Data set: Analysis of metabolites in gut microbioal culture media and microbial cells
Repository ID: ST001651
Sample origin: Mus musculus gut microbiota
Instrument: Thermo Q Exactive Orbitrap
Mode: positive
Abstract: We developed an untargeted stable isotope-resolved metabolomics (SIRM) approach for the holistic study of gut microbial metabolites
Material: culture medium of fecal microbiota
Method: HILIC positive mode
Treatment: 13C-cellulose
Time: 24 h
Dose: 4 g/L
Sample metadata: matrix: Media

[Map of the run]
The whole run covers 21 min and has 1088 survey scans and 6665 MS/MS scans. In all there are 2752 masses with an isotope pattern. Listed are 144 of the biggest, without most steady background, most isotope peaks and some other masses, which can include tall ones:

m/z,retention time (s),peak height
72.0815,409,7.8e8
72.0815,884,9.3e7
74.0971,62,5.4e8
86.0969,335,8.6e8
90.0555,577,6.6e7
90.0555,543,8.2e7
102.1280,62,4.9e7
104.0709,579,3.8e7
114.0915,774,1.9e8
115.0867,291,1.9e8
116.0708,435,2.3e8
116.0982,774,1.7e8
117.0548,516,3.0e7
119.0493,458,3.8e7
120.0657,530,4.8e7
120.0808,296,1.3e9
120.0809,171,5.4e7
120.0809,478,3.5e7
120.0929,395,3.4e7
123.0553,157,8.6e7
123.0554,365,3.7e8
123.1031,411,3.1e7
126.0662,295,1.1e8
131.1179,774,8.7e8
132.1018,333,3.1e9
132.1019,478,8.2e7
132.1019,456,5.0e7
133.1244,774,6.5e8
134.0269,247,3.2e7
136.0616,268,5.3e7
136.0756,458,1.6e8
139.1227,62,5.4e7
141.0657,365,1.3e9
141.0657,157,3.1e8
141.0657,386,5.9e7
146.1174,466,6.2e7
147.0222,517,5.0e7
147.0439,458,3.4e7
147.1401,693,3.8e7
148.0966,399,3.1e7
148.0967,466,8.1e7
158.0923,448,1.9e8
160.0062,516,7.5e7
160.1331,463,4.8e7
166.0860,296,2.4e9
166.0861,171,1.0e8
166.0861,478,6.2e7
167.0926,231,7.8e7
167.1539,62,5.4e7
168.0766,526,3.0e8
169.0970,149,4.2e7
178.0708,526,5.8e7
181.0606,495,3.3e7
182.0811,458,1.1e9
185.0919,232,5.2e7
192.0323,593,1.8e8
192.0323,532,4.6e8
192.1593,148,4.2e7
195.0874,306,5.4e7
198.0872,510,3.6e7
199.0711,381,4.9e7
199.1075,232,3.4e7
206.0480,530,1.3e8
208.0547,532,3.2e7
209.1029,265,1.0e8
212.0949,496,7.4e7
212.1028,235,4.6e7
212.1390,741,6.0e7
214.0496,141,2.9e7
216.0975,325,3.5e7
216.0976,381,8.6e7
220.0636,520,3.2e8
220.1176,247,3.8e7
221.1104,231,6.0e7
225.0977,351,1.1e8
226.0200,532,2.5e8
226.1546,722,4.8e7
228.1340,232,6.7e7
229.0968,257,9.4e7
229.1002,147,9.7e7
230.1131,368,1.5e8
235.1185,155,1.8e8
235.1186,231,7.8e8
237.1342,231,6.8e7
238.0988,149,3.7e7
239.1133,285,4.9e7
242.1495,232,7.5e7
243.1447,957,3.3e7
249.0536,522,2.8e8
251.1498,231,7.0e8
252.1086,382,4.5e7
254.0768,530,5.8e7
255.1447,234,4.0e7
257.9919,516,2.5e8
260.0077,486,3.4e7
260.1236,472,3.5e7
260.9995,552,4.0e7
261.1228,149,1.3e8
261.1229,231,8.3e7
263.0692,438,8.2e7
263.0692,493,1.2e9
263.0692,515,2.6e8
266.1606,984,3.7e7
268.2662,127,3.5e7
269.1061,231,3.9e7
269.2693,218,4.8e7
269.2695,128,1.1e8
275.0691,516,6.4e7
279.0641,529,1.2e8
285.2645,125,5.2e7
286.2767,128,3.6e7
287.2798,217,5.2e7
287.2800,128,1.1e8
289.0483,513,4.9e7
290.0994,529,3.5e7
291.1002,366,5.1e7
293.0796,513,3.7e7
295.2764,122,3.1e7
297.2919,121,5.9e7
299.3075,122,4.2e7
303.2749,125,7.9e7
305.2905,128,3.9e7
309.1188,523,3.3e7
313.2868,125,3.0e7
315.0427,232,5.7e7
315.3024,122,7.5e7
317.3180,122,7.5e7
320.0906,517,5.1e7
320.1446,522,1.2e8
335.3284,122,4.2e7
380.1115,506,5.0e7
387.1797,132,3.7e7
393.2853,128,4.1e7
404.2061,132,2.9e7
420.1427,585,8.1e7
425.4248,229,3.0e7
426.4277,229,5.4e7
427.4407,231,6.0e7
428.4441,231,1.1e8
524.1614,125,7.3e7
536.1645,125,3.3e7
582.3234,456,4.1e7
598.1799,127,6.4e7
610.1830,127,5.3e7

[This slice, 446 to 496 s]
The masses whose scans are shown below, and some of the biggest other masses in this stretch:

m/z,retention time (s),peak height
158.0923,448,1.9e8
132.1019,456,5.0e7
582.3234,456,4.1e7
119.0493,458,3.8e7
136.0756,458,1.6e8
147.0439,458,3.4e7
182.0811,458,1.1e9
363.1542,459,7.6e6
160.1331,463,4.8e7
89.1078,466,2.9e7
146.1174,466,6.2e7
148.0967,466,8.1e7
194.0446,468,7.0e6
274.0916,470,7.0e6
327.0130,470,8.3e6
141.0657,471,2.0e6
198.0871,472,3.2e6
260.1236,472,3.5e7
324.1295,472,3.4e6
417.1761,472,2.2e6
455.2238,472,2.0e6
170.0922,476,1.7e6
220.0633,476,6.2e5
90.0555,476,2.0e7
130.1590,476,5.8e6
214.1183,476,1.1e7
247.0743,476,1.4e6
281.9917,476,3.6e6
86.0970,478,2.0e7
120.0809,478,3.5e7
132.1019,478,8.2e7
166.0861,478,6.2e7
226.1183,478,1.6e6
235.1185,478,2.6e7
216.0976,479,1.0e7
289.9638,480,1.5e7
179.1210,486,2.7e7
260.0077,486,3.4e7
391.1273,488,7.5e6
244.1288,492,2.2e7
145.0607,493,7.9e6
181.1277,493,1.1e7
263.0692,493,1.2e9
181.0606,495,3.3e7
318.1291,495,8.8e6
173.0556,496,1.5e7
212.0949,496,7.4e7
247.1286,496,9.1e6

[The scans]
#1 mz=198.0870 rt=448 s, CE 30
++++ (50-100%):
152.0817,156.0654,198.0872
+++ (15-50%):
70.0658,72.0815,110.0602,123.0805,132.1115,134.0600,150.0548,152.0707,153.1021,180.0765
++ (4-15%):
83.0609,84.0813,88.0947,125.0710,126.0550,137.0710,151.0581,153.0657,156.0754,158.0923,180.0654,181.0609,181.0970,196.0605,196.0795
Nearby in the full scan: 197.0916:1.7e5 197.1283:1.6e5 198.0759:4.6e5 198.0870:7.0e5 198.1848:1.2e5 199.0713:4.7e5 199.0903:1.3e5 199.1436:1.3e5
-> Likely formula C8H11N3O3 ([M+H]+, ion C8H12N3O3+). Estimated probability 0.77.
Ranked candidates for C8H11N3O3 [M+H]+:
- 0.17 N-Acetylhistidine, CC(=O)NC(Cc1cnc[nH]1)C(=O)O
- 0.83 not listed
Annotated peaks:
- 70.0658 C4H8N+
- 72.0815 C4H10N+
- 83.0609 C4H7N2+
- 84.0813 C5H10N+
- 110.0602 C6H8NO+ loss of C2H4N2O2
- 125.0710 C6H9N2O+ loss of C2H3NO2
- 126.0550 C6H8NO2+ loss of C2H4N2O
- 137.0710 C7H9N2O+ loss of CH3NO2
- 152.0817 C7H10N3O+ loss of CH2O2
- 153.0657 C7H9N2O2+ loss of CH3NO
- 156.0654 C7H10NO3+ loss of CH2N2
- 180.0765 C8H10N3O2+ loss of H2O
- 181.0609 C8H9N2O3+ loss of NH3
- 198.0872 C8H12N3O3+ (precursor)

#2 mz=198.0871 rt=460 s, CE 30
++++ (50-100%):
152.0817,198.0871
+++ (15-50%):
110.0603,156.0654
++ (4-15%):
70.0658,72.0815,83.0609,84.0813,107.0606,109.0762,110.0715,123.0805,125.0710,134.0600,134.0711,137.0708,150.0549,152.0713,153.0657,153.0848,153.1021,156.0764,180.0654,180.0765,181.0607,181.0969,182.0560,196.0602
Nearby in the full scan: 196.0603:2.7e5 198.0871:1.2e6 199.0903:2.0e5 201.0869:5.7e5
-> Likely formula C8H11N3O3 ([M+H]+, ion C8H12N3O3+). Estimated probability 0.96.
Ranked candidates for C8H11N3O3 [M+H]+:
- 0.07 3-(2-acetyl-1H-imidazol-5-yl)-2-aminopropanoic acid, CC(=O)c1ncc(CC(N)C(=O)O)[nH]1
- 0.06 N-Acetylhistidine, CC(=O)NC(Cc1cnc[nH]1)C(=O)O
- 0.87 not listed
Annotated peaks:
- 70.0658 C4H8N+
- 72.0815 C4H10N+
- 83.0609 C4H7N2+
- 84.0813 C5H10N+
- 107.0606 C6H7N2+ loss of C2H5NO3
- 109.0762 C6H9N2+ loss of C2H3NO3
- 110.0603 C6H8NO+ loss of C2H4N2O2
- 110.0715 C5H8N3+ loss of C3H4O3
- 125.0710 C6H9N2O+ loss of C2H3NO2
- 134.0711 C7H8N3+ loss of CH2O2 + H2O
- 137.0708 C7H9N2O+ loss of CH3NO2
- 152.0817 C7H10N3O+ loss of CH2O2
- 153.0657 C7H9N2O2+ loss of CH3NO
- 156.0654 C7H10NO3+ loss of CH2N2
- 156.0764 C6H10N3O2+ loss of C2H2O
- 180.0765 C8H10N3O2+ loss of H2O
- 181.0607 C8H9N2O3+ loss of NH3
- 182.0560 C7H8N3O3+ loss of CH4
- 198.0871 C8H12N3O3+ (precursor)

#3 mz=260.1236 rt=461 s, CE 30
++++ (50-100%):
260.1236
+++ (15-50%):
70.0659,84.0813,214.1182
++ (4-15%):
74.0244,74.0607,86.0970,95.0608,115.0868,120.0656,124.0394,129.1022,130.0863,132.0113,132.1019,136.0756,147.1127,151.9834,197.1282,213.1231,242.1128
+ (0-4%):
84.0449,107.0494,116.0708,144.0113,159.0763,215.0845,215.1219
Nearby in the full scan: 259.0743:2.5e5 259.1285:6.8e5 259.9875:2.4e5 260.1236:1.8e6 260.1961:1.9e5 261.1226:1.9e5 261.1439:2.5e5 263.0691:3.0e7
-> Ion formula probably C10H18N3O5+. Estimated probability 0.51.
Annotated peaks:
- 70.0659 C4H8N+
- 74.0244 C2H4NO2+
- 74.0607 C3H8NO+
- 84.0449 C4H6NO+
- 84.0813 C5H10N+
- 86.0970 C5H12N+
- 95.0608 C5H7N2+
- 107.0494 C7H7O+
- 115.0868 C5H11N2O+
- 116.0708 C5H10NO2+
- 120.0656 C4H10NO3+
- 124.0394 C6H6NO2+
- 129.1022 C6H13N2O+
- 130.0863 C6H12NO2+
- 132.1019 C6H14NO2+
- 136.0756 C8H10NO+
- 147.1127 C6H15N2O2+
- 159.0763 C6H11N2O3+
- 214.1182 C9H16N3O3+ loss of CH2O2
- 242.1128 C10H16N3O4+ loss of H2O
- 260.1236 C10H18N3O5+ (precursor)

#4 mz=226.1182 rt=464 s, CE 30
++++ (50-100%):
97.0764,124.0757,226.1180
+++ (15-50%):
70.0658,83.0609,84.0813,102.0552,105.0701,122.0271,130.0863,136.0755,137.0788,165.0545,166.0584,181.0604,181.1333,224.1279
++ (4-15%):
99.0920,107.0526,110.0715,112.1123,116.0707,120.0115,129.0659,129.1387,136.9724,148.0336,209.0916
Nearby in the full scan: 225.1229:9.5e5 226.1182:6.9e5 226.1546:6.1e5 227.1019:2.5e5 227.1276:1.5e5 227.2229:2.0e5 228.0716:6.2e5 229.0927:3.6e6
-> Ion formula probably C10H16N3O3+. Estimated probability 0.60.
Annotated peaks:
- 70.0658 C4H8N+
- 83.0609 C4H7N2+
- 84.0813 C5H10N+
- 97.0764 C5H9N2+
- 99.0920 C5H11N2+
- 102.0552 C4H8NO2+
- 105.0701 C8H9+
- 110.0715 C5H8N3+
- 112.1123 C7H14N+
- 116.0707 C5H10NO2+
- 124.0757 C7H10NO+
- 129.0659 C5H9N2O2+ loss of C5H7NO
- 130.0863 C6H12NO2+ loss of C4H4N2O
- 136.0755 C8H10NO+ loss of C2H6N2O2
- 165.0545 C9H9O3+ loss of CH7N3
- 181.0604 C8H9N2O3+ loss of C2H7N
- 209.0916 C10H13N2O3+ loss of NH3
- 226.1180 C10H16N3O3+ (precursor)

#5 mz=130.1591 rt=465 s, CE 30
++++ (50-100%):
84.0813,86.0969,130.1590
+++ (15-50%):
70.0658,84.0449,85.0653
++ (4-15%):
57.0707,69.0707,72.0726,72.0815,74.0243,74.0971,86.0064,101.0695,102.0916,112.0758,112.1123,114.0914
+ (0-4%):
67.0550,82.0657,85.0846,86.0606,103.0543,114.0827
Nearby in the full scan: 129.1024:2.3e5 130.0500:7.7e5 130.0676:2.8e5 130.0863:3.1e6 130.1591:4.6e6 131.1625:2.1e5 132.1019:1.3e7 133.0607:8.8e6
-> The ion is C8H20N+. Estimated probability 0.98. Likely class: Organonitrogen compounds.
Annotated peaks:
- 57.0707 C4H9+ loss of C4H11N
- 69.0707 C5H9+
- 72.0815 C4H10N+ loss of C4H10
- 74.0971 C4H12N+ loss of C4H8
- 86.0969 C5H12N+ loss of C3H8
- 130.1590 C8H20N+ (precursor)

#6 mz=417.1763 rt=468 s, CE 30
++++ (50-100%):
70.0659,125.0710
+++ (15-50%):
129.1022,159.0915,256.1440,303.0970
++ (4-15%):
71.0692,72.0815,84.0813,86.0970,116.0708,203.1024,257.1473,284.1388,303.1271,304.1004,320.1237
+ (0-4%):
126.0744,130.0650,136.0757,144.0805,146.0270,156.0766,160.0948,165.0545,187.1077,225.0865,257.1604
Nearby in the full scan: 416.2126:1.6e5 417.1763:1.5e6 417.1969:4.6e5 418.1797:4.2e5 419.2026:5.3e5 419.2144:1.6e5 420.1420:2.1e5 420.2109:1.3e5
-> Tentatively O=C(O)CC(NC(=O)C(Cc1c[nH]c2ccccc12)NC(=O)C1CCCN1)C(=O)O or a related isomer (C20H24N4O6, [M+H]+). Estimated probability 0.68.
Annotated peaks:
- 70.0659 C4H8N+
- 72.0815 C4H10N+
- 84.0813 C5H10N+
- 86.0970 C5H12N+
- 116.0708 C5H10NO2+
- 125.0710 C6H9N2O+
- 129.1022 C6H13N2O+
- 159.0915 C10H11N2+
- 203.1024 C8H15N2O4+
- 256.1440 C15H18N3O+
- 284.1388 C16H18N3O2+
- 303.0970 C15H15N2O5+
- 320.1237 C15H18N3O5+ loss of C5H7NO

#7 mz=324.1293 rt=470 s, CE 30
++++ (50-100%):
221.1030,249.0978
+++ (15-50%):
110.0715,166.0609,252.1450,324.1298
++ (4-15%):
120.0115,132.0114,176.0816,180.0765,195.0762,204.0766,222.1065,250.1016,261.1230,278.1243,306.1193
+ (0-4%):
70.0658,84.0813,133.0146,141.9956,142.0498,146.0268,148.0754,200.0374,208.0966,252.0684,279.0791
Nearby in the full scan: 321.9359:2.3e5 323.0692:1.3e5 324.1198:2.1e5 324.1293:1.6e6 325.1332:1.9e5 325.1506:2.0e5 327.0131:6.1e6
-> Tentatively Anorexigenic peptide, O=C(O)CNC(=O)C(Cc1cnc[nH]1)NC(=O)C1CCC(=O)N1 or a related isomer (C13H17N5O5, [M+H]+). Estimated probability 0.64.
Annotated peaks:
- 110.0715 C5H8N3+
- 166.0609 C7H8N3O2+
- 176.0816 C9H10N3O+
- 180.0765 C8H10N3O2+
- 195.0762 C9H11N2O3+
- 204.0766 C10H10N3O2+
- 221.1030 C10H13N4O2+
- 249.0978 C11H13N4O3+ loss of C2H5NO2
- 252.1450 C11H18N5O2+ loss of C2O3
- 278.1243 C12H16N5O3+ loss of CH2O2
- 306.1193 C13H16N5O4+ loss of H2O
- 324.1298 C13H18N5O5+ (precursor)

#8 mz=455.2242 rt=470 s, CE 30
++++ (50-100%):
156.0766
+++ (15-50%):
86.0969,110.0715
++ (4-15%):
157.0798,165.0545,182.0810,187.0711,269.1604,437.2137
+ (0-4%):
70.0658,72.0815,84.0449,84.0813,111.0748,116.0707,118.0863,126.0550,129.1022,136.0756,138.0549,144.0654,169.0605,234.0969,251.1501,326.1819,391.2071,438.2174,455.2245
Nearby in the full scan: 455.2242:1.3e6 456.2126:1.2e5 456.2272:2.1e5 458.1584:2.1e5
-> Likely formula C19H30N6O7 ([M+H]+, ion C19H31N6O7+). Estimated probability 0.98.
Annotated peaks:
- 86.0969 C5H12N+
- 110.0715 C5H8N3+
- 156.0766 C6H10N3O2+
- 165.0545 C9H9O3+
- 182.0810 C9H12NO3+
- 187.0711 C7H11N2O4+
- 437.2137 C19H29N6O6+ loss of H2O
- 455.2245 C19H31N6O7+ (precursor)

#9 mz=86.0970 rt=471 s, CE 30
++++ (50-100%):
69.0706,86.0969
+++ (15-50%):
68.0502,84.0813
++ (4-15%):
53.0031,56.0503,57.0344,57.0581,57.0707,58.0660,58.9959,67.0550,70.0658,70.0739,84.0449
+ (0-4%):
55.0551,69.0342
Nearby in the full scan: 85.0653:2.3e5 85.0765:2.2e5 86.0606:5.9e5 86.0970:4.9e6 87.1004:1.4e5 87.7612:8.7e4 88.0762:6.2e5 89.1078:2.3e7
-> Likely formula C5H11N ([M+H]+, ion C5H12N+). Estimated probability 0.75.
Ranked candidates for C5H11N [M+H]+:
- 0.19 Piperidine, C1CCNCC1
- 0.06 Cyclopentylamine, NC1CCCC1
- 0.75 not listed
Annotated peaks:
- 56.0503 C3H6N+ loss of C2H6
- 57.0707 C4H9+ loss of CH3N
- 58.0660 C3H8N+ loss of C2H4
- 69.0706 C5H9+ loss of NH3
- 70.0658 C4H8N+ loss of CH4
- 86.0969 C5H12N+ (precursor)

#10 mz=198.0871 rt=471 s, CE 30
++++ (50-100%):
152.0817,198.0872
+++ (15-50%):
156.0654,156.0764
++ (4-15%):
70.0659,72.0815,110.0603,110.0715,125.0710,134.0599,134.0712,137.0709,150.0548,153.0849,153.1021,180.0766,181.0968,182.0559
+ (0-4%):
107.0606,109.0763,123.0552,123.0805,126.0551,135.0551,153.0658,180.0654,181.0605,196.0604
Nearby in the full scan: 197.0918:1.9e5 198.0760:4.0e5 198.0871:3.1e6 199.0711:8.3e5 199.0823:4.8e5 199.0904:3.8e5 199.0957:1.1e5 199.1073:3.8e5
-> Likely formula C8H11N3O3 ([M+H]+, ion C8H12N3O3+). Estimated probability 0.98. Likely class: Carboxylic acids and derivatives.
Ranked candidates for C8H11N3O3 [M+H]+:
- 0.07 3-(2-acetyl-1H-imidazol-5-yl)-2-aminopropanoic acid, CC(=O)c1ncc(CC(N)C(=O)O)[nH]1
- 0.06 N-Acetylhistidine, CC(=O)NC(Cc1cnc[nH]1)C(=O)O
- 0.87 not listed
Annotated peaks:
- 70.0659 C4H8N+
- 72.0815 C4H10N+
- 110.0603 C6H8NO+ loss of C2H4N2O2
- 110.0715 C5H8N3+ loss of C3H4O3
- 125.0710 C6H9N2O+ loss of C2H3NO2
- 134.0712 C7H8N3+ loss of CH2O2 + H2O
- 137.0709 C7H9N2O+ loss of CH3NO2
- 152.0817 C7H10N3O+ loss of CH2O2
- 156.0654 C7H10NO3+ loss of CH2N2
- 156.0764 C6H10N3O2+ loss of C2H2O
- 180.0766 C8H10N3O2+ loss of H2O
- 182.0559 C7H8N3O3+ loss of CH4
- 198.0872 C8H12N3O3+ (precursor)

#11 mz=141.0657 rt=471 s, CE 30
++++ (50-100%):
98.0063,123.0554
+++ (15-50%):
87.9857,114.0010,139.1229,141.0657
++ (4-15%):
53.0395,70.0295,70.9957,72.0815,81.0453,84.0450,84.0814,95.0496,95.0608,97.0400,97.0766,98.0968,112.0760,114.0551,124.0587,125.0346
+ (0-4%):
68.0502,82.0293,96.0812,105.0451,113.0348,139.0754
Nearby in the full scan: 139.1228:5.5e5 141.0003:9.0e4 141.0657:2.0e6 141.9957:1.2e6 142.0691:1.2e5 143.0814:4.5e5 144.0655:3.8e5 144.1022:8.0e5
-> Likely formula C6H8N2O2 ([M+H]+, ion C6H9N2O2+).

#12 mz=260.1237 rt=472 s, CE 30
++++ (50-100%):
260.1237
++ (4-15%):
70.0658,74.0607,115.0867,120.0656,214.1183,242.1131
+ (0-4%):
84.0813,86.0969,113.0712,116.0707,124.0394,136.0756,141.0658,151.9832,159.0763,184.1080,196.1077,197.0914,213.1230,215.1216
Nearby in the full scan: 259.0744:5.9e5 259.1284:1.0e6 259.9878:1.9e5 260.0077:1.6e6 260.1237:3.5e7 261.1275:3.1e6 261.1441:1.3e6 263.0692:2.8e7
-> The ion is C10H18N3O5+. Estimated probability 1.00. Likely class: Carboxylic acids and derivatives.
Annotated peaks:
- 70.0658 C4H8N+
- 74.0607 C3H8NO+
- 84.0813 C5H10N+
- 86.0969 C5H12N+
- 113.0712 C5H9N2O+
- 115.0867 C5H11N2O+
- 116.0707 C5H10NO2+
- 120.0656 C4H10NO3+
- 124.0394 C6H6NO2+
- 136.0756 C8H10NO+
- 141.0658 C6H9N2O2+
- 159.0763 C6H11N2O3+
- 184.1080 C8H14N3O2+ loss of C2H4O3
- 196.1077 C9H14N3O2+ loss of CH2O2 + H2O
- 197.0914 C9H13N2O3+ loss of CH5NO2
- 214.1183 C9H16N3O3+ loss of CH2O2
- 242.1131 C10H16N3O4+ loss of H2O
- 260.1237 C10H18N3O5+ (precursor)

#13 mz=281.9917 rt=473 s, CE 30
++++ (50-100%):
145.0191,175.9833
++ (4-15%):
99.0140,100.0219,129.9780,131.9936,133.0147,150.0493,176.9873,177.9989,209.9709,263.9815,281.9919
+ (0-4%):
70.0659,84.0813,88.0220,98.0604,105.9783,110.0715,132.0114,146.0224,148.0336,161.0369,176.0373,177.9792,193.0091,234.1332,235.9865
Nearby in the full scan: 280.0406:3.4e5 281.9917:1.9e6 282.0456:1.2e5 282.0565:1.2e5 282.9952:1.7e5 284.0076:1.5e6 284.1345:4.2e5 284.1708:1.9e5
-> Likely formula C8H11NO4S3 ([M+H]+, ion C8H12NO4S3+). Estimated probability 0.79.
Annotated peaks:
- 100.0219 C4H6NS+
- 129.9780 C4H4NS2+
- 131.9936 C4H6NS2+
- 133.0147 C5H9S2+
- 175.9833 C5H6NO2S2+
- 177.9989 C5H8NO2S2+
- 209.9709 C5H8NO2S3+ loss of C3H4O2
- 263.9815 C8H10NO3S3+ loss of H2O
- 281.9919 C8H12NO4S3+ (precursor)

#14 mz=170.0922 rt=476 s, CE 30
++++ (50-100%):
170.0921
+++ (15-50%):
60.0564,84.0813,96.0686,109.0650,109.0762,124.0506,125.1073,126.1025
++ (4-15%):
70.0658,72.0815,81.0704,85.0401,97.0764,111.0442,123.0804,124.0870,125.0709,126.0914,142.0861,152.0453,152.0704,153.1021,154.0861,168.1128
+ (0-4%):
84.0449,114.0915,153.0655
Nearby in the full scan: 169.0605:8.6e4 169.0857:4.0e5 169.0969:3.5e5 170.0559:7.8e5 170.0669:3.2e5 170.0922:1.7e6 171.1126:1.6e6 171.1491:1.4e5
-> Likely formula C7H11N3O2 ([M+H]+, ion C7H12N3O2+). Estimated probability 0.99.
Ranked candidates for C7H11N3O2 [M+H]+:
- 0.21 3-methylhistidine, Cn1cncc1CC(N)C(=O)O
- 0.03 1-Methyl-L-histidine, Cn1cnc(CC(N)C(=O)O)c1
- 0.76 not listed
Annotated peaks:
- 70.0658 C4H8N+
- 72.0815 C4H10N+ loss of C3H2N2O2
- 81.0704 C6H9+ loss of CH3N3O2
- 84.0449 C4H6NO+ loss of C3H6N2O
- 84.0813 C5H10N+ loss of C2H2N2O2
- 85.0401 C3H5N2O+ loss of C4H7NO
- 97.0764 C5H9N2+ loss of C2H3NO2
- 109.0762 C6H9N2+ loss of CH3NO2
- 111.0442 C6H7O2+ loss of CH5N3
- 114.0915 C6H12NO+ loss of CN2O
- 124.0506 C5H6N3O+ loss of C2H6O
- 124.0870 C6H10N3+ loss of CH2O2
- 125.0709 C6H9N2O+ loss of CH3NO
- 126.1025 C6H12N3+ loss of CO2
- 153.0655 C7H9N2O2+ loss of NH3
- 170.0921 C7H12N3O2+ (precursor)

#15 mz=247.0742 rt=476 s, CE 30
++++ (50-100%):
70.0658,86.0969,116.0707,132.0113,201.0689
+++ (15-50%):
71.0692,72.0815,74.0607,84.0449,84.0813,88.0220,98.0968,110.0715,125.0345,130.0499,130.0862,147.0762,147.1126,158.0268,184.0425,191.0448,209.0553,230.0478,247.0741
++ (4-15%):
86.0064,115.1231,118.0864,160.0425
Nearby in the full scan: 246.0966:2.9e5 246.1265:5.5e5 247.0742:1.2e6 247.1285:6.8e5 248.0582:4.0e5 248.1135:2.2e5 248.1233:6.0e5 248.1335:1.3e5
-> Ion formula probably C9H15N2O4S+. Estimated probability 0.60.
Annotated peaks:
- 70.0658 C4H8N+
- 72.0815 C4H10N+
- 74.0607 C3H8NO+
- 84.0449 C4H6NO+
- 84.0813 C5H10N+
- 86.0064 C3H4NS+
- 86.0969 C5H12N+
- 88.0220 C3H6NS+
- 98.0968 C6H12N+
- 115.1231 C6H15N2+
- 116.0707 C5H10NO2+
- 118.0864 C5H12NO2+
- 125.0345 C5H5N2O2+
- 130.0499 C5H8NO3+
- 130.0862 C6H12NO2+
- 132.0113 C4H6NO2S+
- 147.0762 C5H11N2O3+ loss of C4H4OS
- 147.1126 C6H15N2O2+ loss of C3O2S
- 158.0268 C6H8NO2S+ loss of C3H7NO2
- 160.0425 C6H10NO2S+ loss of C3H5NO2
- 184.0425 C8H10NO2S+ loss of CH5NO2
- 201.0689 C8H13N2O2S+ loss of CH2O2
- 230.0478 C9H12NO4S+ loss of NH3
- 247.0741 C9H15N2O4S+ (precursor)

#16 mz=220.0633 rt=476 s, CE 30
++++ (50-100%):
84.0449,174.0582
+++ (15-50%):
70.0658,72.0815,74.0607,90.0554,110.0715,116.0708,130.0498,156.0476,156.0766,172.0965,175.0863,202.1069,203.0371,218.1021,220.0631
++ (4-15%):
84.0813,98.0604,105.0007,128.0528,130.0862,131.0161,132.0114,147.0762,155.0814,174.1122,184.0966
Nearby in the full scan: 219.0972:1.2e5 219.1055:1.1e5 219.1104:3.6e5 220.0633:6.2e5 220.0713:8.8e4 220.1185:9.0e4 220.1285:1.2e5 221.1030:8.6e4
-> Ion formula probably C8H14NO4S+. The call may need more than this one scan. Estimated probability 0.84.
Annotated peaks:
- 70.0658 C4H8N+
- 72.0815 C4H10N+
- 74.0607 C3H8NO+
- 84.0449 C4H6NO+
- 84.0813 C5H10N+
- 90.0554 C3H8NO2+
- 98.0604 C5H8NO+
- 105.0007 C3H5O2S+
- 116.0708 C5H10NO2+
- 128.0528 C6H10NS+ loss of C2H4O4
- 130.0498 C5H8NO3+ loss of C3H6OS
- 130.0862 C6H12NO2+ loss of C2H2O2S
- 131.0161 C5H7O2S+ loss of C3H7NO2
- 132.0114 C4H6NO2S+ loss of C4H8O2
- 156.0476 C7H10NOS+ loss of CH2O2 + H2O
- 172.0965 C8H14NO3+ loss of OS
- 174.0582 C7H12NO2S+ loss of CH2O2
- 203.0371 C8H11O4S+ loss of NH3
- 220.0631 C8H14NO4S+ (precursor)

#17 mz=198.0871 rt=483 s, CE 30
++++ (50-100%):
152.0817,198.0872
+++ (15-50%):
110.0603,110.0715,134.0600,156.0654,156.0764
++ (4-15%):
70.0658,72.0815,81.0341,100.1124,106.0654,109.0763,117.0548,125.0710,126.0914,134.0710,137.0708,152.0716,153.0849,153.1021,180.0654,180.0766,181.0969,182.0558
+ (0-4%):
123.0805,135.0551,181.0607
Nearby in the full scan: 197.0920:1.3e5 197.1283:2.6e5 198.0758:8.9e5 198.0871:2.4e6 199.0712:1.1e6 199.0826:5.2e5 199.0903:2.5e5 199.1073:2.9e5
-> Likely formula C8H11N3O3 ([M+H]+, ion C8H12N3O3+). Estimated probability 0.96. Likely class: Carboxylic acids and derivatives.
Ranked candidates for C8H11N3O3 [M+H]+:
- 0.07 3-(2-acetyl-1H-imidazol-5-yl)-2-aminopropanoic acid, CC(=O)c1ncc(CC(N)C(=O)O)[nH]1
- 0.06 N-Acetylhistidine, CC(=O)NC(Cc1cnc[nH]1)C(=O)O
- 0.87 not listed
Annotated peaks:
- 70.0658 C4H8N+
- 72.0815 C4H10N+
- 81.0341 C5H5O+
- 106.0654 C7H8N+ loss of CH4N2O3
- 109.0763 C6H9N2+ loss of C2H3NO3
- 110.0603 C6H8NO+ loss of C2H4N2O2
- 110.0715 C5H8N3+ loss of C3H4O3
- 117.0548 C5H9O3+ loss of C3H3N3
- 125.0710 C6H9N2O+ loss of C2H3NO2
- 126.0914 C7H12NO+ loss of CN2O2
- 134.0710 C7H8N3+ loss of CH2O2 + H2O
- 137.0708 C7H9N2O+ loss of CH3NO2
- 152.0817 C7H10N3O+ loss of CH2O2
- 156.0654 C7H10NO3+ loss of CH2N2
- 156.0764 C6H10N3O2+ loss of C2H2O
- 180.0766 C8H10N3O2+ loss of H2O
- 182.0558 C7H8N3O3+ loss of CH4
- 198.0872 C8H12N3O3+ (precursor)

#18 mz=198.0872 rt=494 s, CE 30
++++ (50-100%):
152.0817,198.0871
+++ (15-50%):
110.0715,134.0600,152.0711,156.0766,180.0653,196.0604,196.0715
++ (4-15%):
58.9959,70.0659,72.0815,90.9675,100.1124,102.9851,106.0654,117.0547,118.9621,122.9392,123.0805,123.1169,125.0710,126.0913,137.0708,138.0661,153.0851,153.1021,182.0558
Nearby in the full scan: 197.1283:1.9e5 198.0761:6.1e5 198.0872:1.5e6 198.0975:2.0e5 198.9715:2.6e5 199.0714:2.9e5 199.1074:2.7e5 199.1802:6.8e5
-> Tentatively N-Acetylhistidine, CC(=O)NC(Cc1cnc[nH]1)C(=O)O (C8H11N3O3, [M+H]+). Estimated probability 0.57. Likely class: Carboxylic acids and derivatives.
Ranked candidates for C8H11N3O3 [M+H]+:
- 0.57 N-Acetylhistidine, CC(=O)NC(Cc1cnc[nH]1)C(=O)O
- 0.43 not listed
Annotated peaks:
- 70.0659 C4H8N+
- 72.0815 C4H10N+
- 106.0654 C7H8N+ loss of CH4N2O3
- 110.0715 C5H8N3+ loss of C3H4O3
- 117.0547 C5H9O3+ loss of C3H3N3
- 125.0710 C6H9N2O+ loss of C2H3NO2
- 126.0913 C7H12NO+ loss of CN2O2
- 137.0708 C7H9N2O+ loss of CH3NO2
- 138.0661 C6H8N3O+ loss of C2H4O2
- 152.0817 C7H10N3O+ loss of CH2O2
- 156.0766 C6H10N3O2+ loss of C2H2O
- 182.0558 C7H8N3O3+ loss of CH4
- 198.0871 C8H12N3O3+ (precursor)

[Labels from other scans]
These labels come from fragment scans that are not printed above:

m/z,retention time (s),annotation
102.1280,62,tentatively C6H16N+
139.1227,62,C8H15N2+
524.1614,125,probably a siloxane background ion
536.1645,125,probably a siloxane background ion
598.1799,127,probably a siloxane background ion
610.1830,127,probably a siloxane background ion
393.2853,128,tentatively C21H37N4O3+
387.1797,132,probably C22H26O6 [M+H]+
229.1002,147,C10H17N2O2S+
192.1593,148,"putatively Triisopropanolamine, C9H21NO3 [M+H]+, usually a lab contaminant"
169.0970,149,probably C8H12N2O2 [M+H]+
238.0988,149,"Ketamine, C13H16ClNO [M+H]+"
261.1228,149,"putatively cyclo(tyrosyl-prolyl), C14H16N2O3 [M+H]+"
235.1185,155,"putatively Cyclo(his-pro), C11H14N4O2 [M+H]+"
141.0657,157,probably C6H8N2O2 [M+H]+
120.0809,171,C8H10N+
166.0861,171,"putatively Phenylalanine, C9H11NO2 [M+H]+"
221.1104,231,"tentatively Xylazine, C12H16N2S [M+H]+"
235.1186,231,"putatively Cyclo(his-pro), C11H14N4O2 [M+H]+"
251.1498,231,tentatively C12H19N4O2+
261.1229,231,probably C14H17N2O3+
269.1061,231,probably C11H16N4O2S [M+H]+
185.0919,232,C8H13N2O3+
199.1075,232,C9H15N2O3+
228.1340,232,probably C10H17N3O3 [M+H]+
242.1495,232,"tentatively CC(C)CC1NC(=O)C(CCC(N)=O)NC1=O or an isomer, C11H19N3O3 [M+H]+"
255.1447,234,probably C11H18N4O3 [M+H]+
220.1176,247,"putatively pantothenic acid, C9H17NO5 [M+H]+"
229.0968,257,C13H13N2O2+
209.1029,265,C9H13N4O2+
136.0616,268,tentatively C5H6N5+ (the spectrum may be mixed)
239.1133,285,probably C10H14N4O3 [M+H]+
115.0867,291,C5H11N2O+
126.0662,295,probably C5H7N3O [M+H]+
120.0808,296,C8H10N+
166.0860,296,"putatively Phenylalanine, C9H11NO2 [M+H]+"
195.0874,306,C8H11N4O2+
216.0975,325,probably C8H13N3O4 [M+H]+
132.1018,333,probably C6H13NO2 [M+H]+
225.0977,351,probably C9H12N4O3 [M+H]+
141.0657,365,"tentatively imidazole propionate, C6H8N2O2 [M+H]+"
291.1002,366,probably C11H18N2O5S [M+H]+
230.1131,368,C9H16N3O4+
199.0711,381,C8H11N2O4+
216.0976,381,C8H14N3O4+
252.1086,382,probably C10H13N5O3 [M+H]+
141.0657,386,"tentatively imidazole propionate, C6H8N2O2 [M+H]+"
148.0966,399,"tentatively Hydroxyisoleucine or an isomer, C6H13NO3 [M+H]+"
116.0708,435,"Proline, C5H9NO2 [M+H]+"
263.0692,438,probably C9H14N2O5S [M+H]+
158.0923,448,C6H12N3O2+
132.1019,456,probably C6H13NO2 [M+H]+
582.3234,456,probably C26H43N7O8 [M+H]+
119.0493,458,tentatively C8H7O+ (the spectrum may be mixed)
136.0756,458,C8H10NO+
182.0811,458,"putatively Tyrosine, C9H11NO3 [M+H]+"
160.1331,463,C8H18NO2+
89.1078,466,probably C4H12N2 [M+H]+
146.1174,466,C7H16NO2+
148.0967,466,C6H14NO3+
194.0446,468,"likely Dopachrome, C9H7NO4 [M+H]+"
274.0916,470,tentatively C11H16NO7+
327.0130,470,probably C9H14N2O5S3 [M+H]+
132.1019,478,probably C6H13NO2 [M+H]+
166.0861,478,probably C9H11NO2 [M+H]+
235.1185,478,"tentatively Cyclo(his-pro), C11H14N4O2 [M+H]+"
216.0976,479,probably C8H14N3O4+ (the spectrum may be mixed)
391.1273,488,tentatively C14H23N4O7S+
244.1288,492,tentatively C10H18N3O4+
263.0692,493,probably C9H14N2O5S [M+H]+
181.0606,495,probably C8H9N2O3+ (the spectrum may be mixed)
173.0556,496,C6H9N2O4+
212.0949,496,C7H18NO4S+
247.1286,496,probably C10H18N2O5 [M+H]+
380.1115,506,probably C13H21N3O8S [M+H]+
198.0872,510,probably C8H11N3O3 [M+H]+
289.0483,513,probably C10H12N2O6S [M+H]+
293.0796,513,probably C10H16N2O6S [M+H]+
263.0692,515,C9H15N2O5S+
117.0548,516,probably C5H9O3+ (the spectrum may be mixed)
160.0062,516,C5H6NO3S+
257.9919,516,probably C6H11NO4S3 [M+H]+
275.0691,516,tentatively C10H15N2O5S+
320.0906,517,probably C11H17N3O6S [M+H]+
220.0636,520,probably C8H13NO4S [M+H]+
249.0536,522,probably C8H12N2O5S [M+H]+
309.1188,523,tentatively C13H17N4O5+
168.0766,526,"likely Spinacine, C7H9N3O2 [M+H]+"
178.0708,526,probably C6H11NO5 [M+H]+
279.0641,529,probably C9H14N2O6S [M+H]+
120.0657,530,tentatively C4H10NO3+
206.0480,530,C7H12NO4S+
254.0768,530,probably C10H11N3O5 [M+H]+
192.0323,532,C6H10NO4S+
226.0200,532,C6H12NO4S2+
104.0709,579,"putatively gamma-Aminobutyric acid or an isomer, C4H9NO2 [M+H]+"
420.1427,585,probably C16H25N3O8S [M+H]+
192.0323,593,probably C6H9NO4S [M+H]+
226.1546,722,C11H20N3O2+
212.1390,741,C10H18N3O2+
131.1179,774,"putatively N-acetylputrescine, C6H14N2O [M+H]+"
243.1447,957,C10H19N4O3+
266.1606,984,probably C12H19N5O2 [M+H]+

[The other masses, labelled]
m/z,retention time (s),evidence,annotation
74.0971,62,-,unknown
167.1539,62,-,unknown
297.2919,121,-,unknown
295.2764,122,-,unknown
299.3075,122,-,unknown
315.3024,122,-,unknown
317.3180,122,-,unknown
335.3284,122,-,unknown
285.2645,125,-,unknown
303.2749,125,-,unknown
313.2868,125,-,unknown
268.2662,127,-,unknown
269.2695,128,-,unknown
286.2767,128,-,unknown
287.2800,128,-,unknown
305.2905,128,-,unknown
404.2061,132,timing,probably [M+NH4]+ of the molecule that gives 387.1797 (C22H26O6)
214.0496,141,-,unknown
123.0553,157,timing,probably [M+H-H2O]+ of the molecule that gives 141.0657 (C6H8N2O2)
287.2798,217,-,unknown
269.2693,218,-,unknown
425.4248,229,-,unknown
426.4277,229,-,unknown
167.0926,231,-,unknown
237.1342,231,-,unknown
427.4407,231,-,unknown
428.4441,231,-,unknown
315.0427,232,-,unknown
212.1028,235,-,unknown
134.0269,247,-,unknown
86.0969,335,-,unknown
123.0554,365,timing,probably [M+H-H2O]+ of the molecule that gives 141.0657 (tentatively imidazole propionate)
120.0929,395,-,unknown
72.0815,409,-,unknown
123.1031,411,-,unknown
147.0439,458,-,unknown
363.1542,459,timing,probably [2M+H]+ of the molecule that gives 182.0811 (putatively Tyrosine)
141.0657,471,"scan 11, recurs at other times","probably C6H8N2O2 [M+H]+ (perhaps background, or a peak's tail)"
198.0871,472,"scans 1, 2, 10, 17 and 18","tentatively N-Acetylhistidine, C8H11N3O3 [M+H]+"
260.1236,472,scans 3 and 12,tentatively C10H18N3O5+
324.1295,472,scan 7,"tentatively Anorexigenic peptide or an isomer, C13H17N5O5 [M+H]+"
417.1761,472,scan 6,"tentatively O=C(O)CC(NC(=O)C(Cc1c[nH]c2ccccc12)NC(=O)C1CCCN1)C(=O)O or an isomer, C20H24N4O6 [M+H]+"
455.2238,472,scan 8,probably C19H30N6O7 [M+H]+
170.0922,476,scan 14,probably C7H11N3O2 [M+H]+
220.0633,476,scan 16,tentatively C8H14NO4S+
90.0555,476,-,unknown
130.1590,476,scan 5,C8H20N+
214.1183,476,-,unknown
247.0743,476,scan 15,tentatively C9H15N2O4S+
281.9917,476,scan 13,probably C8H11NO4S3 [M+H]+
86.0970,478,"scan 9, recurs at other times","probably C5H11N [M+H]+ (perhaps background, or a peak's tail)"
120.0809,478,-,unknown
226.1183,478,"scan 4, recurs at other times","tentatively C10H16N3O3+ (perhaps background, or a peak's tail)"
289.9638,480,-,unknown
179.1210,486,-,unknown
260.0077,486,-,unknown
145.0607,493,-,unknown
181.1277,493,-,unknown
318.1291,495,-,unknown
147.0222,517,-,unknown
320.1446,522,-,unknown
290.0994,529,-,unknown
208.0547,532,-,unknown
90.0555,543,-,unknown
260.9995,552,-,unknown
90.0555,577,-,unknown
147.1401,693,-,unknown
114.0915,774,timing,probably [M+H-NH3]+ of the molecule that gives 131.1179 (putatively N-acetylputrescine)
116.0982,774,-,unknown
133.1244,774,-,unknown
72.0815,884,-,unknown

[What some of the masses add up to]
- At 132 s, 2 masses probably come from one molecule, C22H26O6: 387.1797 [M+H]+ and 404.2061 [M+NH4]+.
- At 157 s, 2 masses probably come from one molecule, C6H8N2O2: 141.0657 [M+H]+ and 123.0553 [M+H-H2O]+.
- At 365 s, 2 masses probably come from one molecule, tentatively imidazole propionate (C6H8N2O2): 141.0657 [M+H]+ and 123.0554 [M+H-H2O]+.
- At 458 s, 2 masses probably come from one molecule, putatively Tyrosine (C9H11NO3): 182.0811 [M+H]+ and 363.1542 [2M+H]+.
- At 774 s, 2 masses probably come from one molecule, putatively N-acetylputrescine (C6H14N2O): 131.1179 [M+H]+ and 114.0915 [M+H-NH3]+.